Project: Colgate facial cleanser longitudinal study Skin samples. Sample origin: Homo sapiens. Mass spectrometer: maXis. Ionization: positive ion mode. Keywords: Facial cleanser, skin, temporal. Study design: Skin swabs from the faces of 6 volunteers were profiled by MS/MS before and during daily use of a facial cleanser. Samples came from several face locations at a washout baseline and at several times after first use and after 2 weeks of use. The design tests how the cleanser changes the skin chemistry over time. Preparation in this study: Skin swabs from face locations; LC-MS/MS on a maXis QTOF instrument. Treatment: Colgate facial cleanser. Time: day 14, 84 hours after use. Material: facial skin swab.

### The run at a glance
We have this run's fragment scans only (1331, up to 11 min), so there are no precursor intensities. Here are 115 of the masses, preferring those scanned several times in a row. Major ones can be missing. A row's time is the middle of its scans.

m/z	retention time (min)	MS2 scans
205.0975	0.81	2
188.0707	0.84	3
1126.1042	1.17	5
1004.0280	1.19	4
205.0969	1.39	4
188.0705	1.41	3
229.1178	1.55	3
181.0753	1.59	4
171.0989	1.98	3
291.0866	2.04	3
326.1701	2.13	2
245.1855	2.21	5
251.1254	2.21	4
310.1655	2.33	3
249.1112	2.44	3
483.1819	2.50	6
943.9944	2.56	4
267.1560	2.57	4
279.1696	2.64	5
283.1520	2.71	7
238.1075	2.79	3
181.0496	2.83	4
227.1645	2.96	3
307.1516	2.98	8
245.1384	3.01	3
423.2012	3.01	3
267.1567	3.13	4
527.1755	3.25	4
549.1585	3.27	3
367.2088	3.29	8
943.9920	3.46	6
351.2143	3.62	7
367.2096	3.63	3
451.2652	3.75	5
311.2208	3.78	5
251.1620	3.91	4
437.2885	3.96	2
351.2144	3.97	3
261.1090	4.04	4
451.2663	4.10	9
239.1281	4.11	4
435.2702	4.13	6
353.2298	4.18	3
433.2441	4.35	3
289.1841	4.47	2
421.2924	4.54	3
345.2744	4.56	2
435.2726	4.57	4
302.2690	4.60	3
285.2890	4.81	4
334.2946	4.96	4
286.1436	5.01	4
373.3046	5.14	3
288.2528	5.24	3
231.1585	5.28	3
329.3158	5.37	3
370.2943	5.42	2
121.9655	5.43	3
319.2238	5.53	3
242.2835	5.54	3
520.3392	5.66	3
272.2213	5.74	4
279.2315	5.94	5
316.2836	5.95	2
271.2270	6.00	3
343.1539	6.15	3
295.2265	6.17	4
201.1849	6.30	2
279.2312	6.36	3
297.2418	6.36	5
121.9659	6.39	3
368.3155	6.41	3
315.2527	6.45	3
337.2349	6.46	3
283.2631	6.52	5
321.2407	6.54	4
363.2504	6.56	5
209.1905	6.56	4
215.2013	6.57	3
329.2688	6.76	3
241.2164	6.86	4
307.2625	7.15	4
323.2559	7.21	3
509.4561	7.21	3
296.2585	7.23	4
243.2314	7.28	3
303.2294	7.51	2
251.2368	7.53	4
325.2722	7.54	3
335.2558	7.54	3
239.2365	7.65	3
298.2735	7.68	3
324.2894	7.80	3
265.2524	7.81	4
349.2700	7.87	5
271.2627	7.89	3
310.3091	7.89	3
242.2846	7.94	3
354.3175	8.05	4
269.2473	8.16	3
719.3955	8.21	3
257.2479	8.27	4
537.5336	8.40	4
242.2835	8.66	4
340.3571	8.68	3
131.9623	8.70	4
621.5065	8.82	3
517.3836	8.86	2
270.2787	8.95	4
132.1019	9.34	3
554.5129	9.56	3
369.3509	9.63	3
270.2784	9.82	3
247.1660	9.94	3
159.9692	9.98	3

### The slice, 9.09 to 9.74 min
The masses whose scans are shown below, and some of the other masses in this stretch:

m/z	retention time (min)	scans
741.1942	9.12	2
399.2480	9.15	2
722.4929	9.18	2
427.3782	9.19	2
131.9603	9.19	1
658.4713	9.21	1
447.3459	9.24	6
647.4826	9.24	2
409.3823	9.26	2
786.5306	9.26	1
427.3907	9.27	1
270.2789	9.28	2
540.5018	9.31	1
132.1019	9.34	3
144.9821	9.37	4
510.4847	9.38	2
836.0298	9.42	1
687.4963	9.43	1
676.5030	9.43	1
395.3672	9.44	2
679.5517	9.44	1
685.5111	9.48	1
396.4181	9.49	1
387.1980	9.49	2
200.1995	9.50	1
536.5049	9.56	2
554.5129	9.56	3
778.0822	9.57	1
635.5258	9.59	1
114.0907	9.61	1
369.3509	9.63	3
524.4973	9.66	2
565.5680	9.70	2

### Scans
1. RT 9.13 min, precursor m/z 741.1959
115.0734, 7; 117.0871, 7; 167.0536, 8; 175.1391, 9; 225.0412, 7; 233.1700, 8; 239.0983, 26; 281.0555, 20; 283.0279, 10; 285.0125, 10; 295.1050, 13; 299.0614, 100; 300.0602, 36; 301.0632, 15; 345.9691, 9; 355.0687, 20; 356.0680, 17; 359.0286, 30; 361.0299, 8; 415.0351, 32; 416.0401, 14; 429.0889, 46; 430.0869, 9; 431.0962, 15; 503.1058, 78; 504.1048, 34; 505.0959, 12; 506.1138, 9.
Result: Likely siloxane background ion.

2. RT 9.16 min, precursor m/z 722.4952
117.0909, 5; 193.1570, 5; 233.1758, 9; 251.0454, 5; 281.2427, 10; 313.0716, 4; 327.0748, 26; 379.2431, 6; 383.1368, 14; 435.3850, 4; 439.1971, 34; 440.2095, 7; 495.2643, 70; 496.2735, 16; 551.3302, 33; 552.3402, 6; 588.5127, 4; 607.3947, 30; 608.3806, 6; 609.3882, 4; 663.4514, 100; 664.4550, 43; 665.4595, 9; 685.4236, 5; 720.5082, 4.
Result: Tentative composition C44H69NO5P+.
Peak formulas, by exact mass: 663.4514 C42H64O4P+ loss of C2H5NO; 608.3806 C37H55NO4P+; 588.5127 C41H66NO+; 551.3302 C34H48O4P+; 495.2643 C30H40O4P+; 379.2431 C29H31+; 327.0748 C18H16O4P+; 251.0454 C12H12O4P+; 193.1570 C13H21O+; 117.0909 C6H13O2+

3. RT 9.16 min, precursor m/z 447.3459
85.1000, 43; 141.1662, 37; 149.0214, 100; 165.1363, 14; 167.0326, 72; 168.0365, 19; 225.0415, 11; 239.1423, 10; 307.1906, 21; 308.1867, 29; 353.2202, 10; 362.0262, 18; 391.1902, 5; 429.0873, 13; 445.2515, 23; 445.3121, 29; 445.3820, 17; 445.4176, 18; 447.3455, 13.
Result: Likely formula C28H46O4 ([M+H]+, ion C28H47O4+). Much of the strong signal is not assigned to this ion.

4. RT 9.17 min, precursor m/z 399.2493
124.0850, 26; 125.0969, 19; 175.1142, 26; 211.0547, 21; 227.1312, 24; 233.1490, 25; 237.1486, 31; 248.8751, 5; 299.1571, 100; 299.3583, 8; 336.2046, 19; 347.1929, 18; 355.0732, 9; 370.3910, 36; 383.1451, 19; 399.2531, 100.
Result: Ion formula C18H40O7P+; adduct and structure open. This scan alone may not settle the call. Much of the strong signal is not assigned to this ion.

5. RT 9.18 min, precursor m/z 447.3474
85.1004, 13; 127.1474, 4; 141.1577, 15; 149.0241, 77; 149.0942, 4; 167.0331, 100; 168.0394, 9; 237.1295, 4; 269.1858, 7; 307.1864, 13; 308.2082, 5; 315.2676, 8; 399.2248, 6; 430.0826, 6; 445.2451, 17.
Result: Likely formula C28H46O4 ([M+H]+, ion C28H47O4+). This scan alone may not settle the call.
Peak formulas, by exact mass: 315.2676 C22H35O+; 167.0331 C8H7O4+; 149.0241 C8H5O3+; 127.1474 C9H19+; 85.1004 C6H13+

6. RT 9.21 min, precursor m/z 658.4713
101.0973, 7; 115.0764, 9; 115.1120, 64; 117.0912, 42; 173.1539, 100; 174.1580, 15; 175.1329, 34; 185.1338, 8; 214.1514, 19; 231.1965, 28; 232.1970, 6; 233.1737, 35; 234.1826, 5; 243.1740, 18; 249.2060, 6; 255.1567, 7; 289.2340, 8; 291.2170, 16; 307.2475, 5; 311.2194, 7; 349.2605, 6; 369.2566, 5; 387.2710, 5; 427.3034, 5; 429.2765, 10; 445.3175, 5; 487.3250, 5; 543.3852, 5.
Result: Fragments with one fitting formula: 115.0764 C6H11O2+, 101.0973 C6H13O+.

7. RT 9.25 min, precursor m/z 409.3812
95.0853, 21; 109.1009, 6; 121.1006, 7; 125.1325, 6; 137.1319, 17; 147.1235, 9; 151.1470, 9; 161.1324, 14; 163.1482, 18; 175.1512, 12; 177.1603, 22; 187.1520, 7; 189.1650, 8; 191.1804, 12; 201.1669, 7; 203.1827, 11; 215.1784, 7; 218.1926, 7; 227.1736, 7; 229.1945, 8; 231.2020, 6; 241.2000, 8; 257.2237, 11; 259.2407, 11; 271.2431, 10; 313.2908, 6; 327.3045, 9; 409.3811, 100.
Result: Tentative composition C30H49+.
Peak formulas, by exact mass: 409.3811 C30H49+ precursor; 327.3045 C24H39+ loss of C6H10; 313.2908 C23H37+ loss of C7H12; 271.2431 C20H31+; 259.2407 C19H31+; 229.1945 C17H25+; 215.1784 C16H23+; 191.1804 C14H23+; 189.1650 C14H21+; 163.1482 C12H19+; 161.1324 C12H17+; 151.1470 C11H19+; 137.1319 C10H17+; 125.1325 C9H17+; 121.1006 C9H13+; 109.1009 C8H13+; 95.0853 C7H11+

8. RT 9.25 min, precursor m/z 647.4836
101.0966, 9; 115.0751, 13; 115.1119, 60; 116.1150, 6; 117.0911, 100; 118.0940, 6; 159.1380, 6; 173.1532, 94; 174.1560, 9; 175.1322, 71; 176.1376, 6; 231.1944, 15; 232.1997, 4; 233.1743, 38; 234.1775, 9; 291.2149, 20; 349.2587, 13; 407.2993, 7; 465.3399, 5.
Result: Fragments with one fitting formula: 101.0966 C6H13O+. Candidate ion formulas, none certain: C34H67N2O9+, score 0.21.

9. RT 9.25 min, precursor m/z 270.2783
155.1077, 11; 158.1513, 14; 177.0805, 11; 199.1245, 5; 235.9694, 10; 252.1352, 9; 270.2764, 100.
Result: Tentative composition C17H36NO+. This scan alone may not settle the call.

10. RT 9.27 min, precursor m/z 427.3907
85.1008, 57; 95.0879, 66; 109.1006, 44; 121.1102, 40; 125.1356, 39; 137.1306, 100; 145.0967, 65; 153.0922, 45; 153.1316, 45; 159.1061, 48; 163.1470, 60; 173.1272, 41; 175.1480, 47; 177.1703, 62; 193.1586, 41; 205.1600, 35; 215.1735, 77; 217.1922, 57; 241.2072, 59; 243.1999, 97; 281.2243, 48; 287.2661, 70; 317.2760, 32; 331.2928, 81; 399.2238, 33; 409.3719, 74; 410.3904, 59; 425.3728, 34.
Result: Ion formula C30H51O+; adduct and structure open. This scan alone may not settle the call. Much of the strong signal is not assigned to this ion.

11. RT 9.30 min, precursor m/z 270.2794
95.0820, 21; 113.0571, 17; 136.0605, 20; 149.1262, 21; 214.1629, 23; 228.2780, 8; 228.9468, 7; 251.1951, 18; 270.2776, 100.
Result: Tentative composition C17H36NO+. This scan alone may not settle the call. Much of the strong signal is not assigned to this ion.

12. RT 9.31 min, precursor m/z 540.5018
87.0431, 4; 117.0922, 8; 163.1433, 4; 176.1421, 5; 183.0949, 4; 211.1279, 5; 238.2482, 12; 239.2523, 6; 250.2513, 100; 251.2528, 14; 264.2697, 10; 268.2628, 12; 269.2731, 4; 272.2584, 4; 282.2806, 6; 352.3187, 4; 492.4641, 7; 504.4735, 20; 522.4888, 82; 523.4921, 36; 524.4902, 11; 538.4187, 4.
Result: Ion formula C33H66NO4+; adduct and structure open. This scan alone may not settle the call.
Peak formulas, by exact mass: 522.4888 C33H64NO3+ loss of H2O; 504.4735 C33H62NO2+ loss of 2 H2O; 352.3187 C22H42NO2+; 282.2806 C18H36NO+; 272.2584 C16H34NO2+; 268.2628 C17H34NO+; 264.2697 C18H34N+; 250.2513 C17H32N+; 176.1421 C12H18N+; 87.0431 C4H7O2+

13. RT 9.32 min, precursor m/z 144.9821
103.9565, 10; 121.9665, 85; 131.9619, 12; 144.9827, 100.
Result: Tentative composition C5H2N2NaS+. This scan alone may not settle the call.

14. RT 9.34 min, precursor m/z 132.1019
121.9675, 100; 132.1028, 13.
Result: Tentative composition C6H14NO2+. Much of the strong signal is not assigned to this ion.

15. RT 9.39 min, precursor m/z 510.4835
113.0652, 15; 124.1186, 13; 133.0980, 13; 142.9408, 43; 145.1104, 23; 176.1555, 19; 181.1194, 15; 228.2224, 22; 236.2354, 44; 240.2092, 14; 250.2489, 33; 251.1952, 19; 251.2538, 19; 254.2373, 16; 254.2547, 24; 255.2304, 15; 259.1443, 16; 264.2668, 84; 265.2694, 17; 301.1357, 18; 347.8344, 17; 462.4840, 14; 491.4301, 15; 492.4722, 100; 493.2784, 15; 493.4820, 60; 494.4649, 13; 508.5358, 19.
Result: Tentative composition C32H64NO3+.

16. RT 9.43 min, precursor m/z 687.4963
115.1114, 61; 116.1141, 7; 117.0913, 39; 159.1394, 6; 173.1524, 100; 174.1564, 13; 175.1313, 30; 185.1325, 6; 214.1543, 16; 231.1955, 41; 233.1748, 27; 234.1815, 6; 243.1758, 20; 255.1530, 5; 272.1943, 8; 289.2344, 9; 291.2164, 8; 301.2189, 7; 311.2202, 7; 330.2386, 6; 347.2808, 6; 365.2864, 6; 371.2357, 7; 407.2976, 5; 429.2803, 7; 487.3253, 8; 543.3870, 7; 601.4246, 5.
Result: Candidate ion formulas, none certain: C45H67O5+, score 0.25.

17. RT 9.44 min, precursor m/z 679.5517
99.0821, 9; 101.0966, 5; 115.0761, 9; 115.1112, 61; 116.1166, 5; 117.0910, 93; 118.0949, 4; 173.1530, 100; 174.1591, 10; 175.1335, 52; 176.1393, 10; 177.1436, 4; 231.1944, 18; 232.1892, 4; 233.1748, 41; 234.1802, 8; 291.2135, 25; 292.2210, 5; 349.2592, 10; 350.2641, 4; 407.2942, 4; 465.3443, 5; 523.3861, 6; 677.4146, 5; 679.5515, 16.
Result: Fragments with one fitting formula: 115.0761 C6H11O2+, 101.0966 C6H13O+.

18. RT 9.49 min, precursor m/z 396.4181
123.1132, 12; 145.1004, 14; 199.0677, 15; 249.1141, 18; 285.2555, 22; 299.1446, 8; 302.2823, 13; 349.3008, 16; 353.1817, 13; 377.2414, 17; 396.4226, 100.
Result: Tentative composition C26H54NO+. This scan alone may not settle the call.

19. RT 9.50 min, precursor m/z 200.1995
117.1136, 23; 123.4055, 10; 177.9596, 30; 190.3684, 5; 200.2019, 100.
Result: Ion formula C12H26NO+; adduct and structure open. This scan alone may not settle the call.

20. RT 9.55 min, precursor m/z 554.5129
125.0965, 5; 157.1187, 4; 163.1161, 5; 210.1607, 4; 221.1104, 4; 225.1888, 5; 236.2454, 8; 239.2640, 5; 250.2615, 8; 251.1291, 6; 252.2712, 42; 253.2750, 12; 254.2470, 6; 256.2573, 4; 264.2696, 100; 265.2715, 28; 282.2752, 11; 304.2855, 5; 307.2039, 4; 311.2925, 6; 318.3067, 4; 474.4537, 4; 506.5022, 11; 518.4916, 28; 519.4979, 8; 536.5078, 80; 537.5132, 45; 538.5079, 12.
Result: Likely formula C34H67NO4 ([M+H]+, ion C34H68NO4+).

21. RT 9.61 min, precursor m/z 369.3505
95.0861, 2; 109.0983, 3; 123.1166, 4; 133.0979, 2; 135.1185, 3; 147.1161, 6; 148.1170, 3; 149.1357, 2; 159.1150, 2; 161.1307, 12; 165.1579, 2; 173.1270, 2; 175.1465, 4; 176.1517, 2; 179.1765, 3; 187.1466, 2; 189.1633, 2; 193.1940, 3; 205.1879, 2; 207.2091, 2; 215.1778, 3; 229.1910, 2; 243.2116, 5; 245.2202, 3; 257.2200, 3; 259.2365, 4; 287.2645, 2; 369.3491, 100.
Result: Ion formula C27H45+; adduct and structure open. This scan alone may not settle the call.

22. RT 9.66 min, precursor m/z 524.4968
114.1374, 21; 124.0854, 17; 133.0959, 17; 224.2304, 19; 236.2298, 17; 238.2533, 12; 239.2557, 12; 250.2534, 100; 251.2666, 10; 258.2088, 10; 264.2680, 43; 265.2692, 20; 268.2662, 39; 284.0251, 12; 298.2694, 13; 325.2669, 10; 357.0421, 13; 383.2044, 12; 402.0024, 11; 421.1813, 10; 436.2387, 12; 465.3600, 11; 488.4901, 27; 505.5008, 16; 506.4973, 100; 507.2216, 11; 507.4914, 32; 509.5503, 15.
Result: Fragments with one fitting formula: 133.0959 C5H13N2O2+.

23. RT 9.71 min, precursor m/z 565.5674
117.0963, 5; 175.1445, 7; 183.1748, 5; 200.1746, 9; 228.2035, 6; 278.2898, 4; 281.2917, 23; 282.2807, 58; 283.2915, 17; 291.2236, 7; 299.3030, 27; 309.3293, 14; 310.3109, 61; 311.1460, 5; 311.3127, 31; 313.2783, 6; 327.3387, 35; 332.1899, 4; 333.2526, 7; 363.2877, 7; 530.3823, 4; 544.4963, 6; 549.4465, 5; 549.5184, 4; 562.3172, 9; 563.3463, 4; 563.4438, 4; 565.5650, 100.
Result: Tentative composition C36H73N2O2+.
Peak formulas, by exact mass: 565.5650 C36H73N2O2+ precursor; 327.3387 C20H43N2O+; 310.3109 C20H40NO+; 299.3030 C18H39N2O+; 282.2807 C18H36NO+; 183.1748 C12H23O+; 175.1445 C8H19N2O2+
Chance of each structure for C36H72N2O2 [M+H]+: 0.34 N-[2-(hexadecanoylamino)ethyl]octadecanamide, CCCCCCCCCCCCCCCCCC(=O)NCCNC(=O)CCCCCCCCCCCCCCC; 0.07 N-[4-(hexadecanoylamino)butyl]hexadecanamide, CCCCCCCCCCCCCCCC(=O)NCCCCNC(=O)CCCCCCCCCCCCCCC; 0.59 other

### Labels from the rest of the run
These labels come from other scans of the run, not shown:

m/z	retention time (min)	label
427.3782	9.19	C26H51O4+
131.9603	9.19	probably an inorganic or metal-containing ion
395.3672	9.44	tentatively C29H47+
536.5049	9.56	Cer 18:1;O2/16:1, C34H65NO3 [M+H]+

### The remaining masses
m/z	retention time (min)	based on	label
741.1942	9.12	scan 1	probably a siloxane background ion
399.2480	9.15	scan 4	probably C18H40O7P+ (the spectrum may be mixed)
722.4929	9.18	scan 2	tentatively C44H69NO5P+
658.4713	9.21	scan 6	unknown
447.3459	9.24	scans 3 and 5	probably C28H46O4 [M+H]+ (the spectrum may be mixed)
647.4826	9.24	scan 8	unknown
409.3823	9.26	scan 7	tentatively C30H49+
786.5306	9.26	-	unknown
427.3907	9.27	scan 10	probably C30H51O+ (the spectrum may be mixed)
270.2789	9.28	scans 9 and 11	tentatively C17H36NO+
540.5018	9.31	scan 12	probably C33H66NO4+
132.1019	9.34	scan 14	tentatively C6H14NO2+ (the spectrum may be mixed)
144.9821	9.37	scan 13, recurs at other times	tentatively C5H2N2NaS+ (perhaps background, or a peak's tail)
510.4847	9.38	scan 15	tentatively C32H64NO3+
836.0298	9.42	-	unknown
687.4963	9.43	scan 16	unknown
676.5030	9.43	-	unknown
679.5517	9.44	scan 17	unknown
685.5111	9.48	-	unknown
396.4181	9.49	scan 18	tentatively C26H54NO+
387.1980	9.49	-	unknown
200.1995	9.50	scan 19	probably C12H26NO+
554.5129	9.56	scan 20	probably C34H67NO4 [M+H]+
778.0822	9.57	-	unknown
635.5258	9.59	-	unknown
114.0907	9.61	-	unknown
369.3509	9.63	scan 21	probably C27H45+
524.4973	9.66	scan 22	unknown
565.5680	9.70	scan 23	tentatively C36H73N2O2+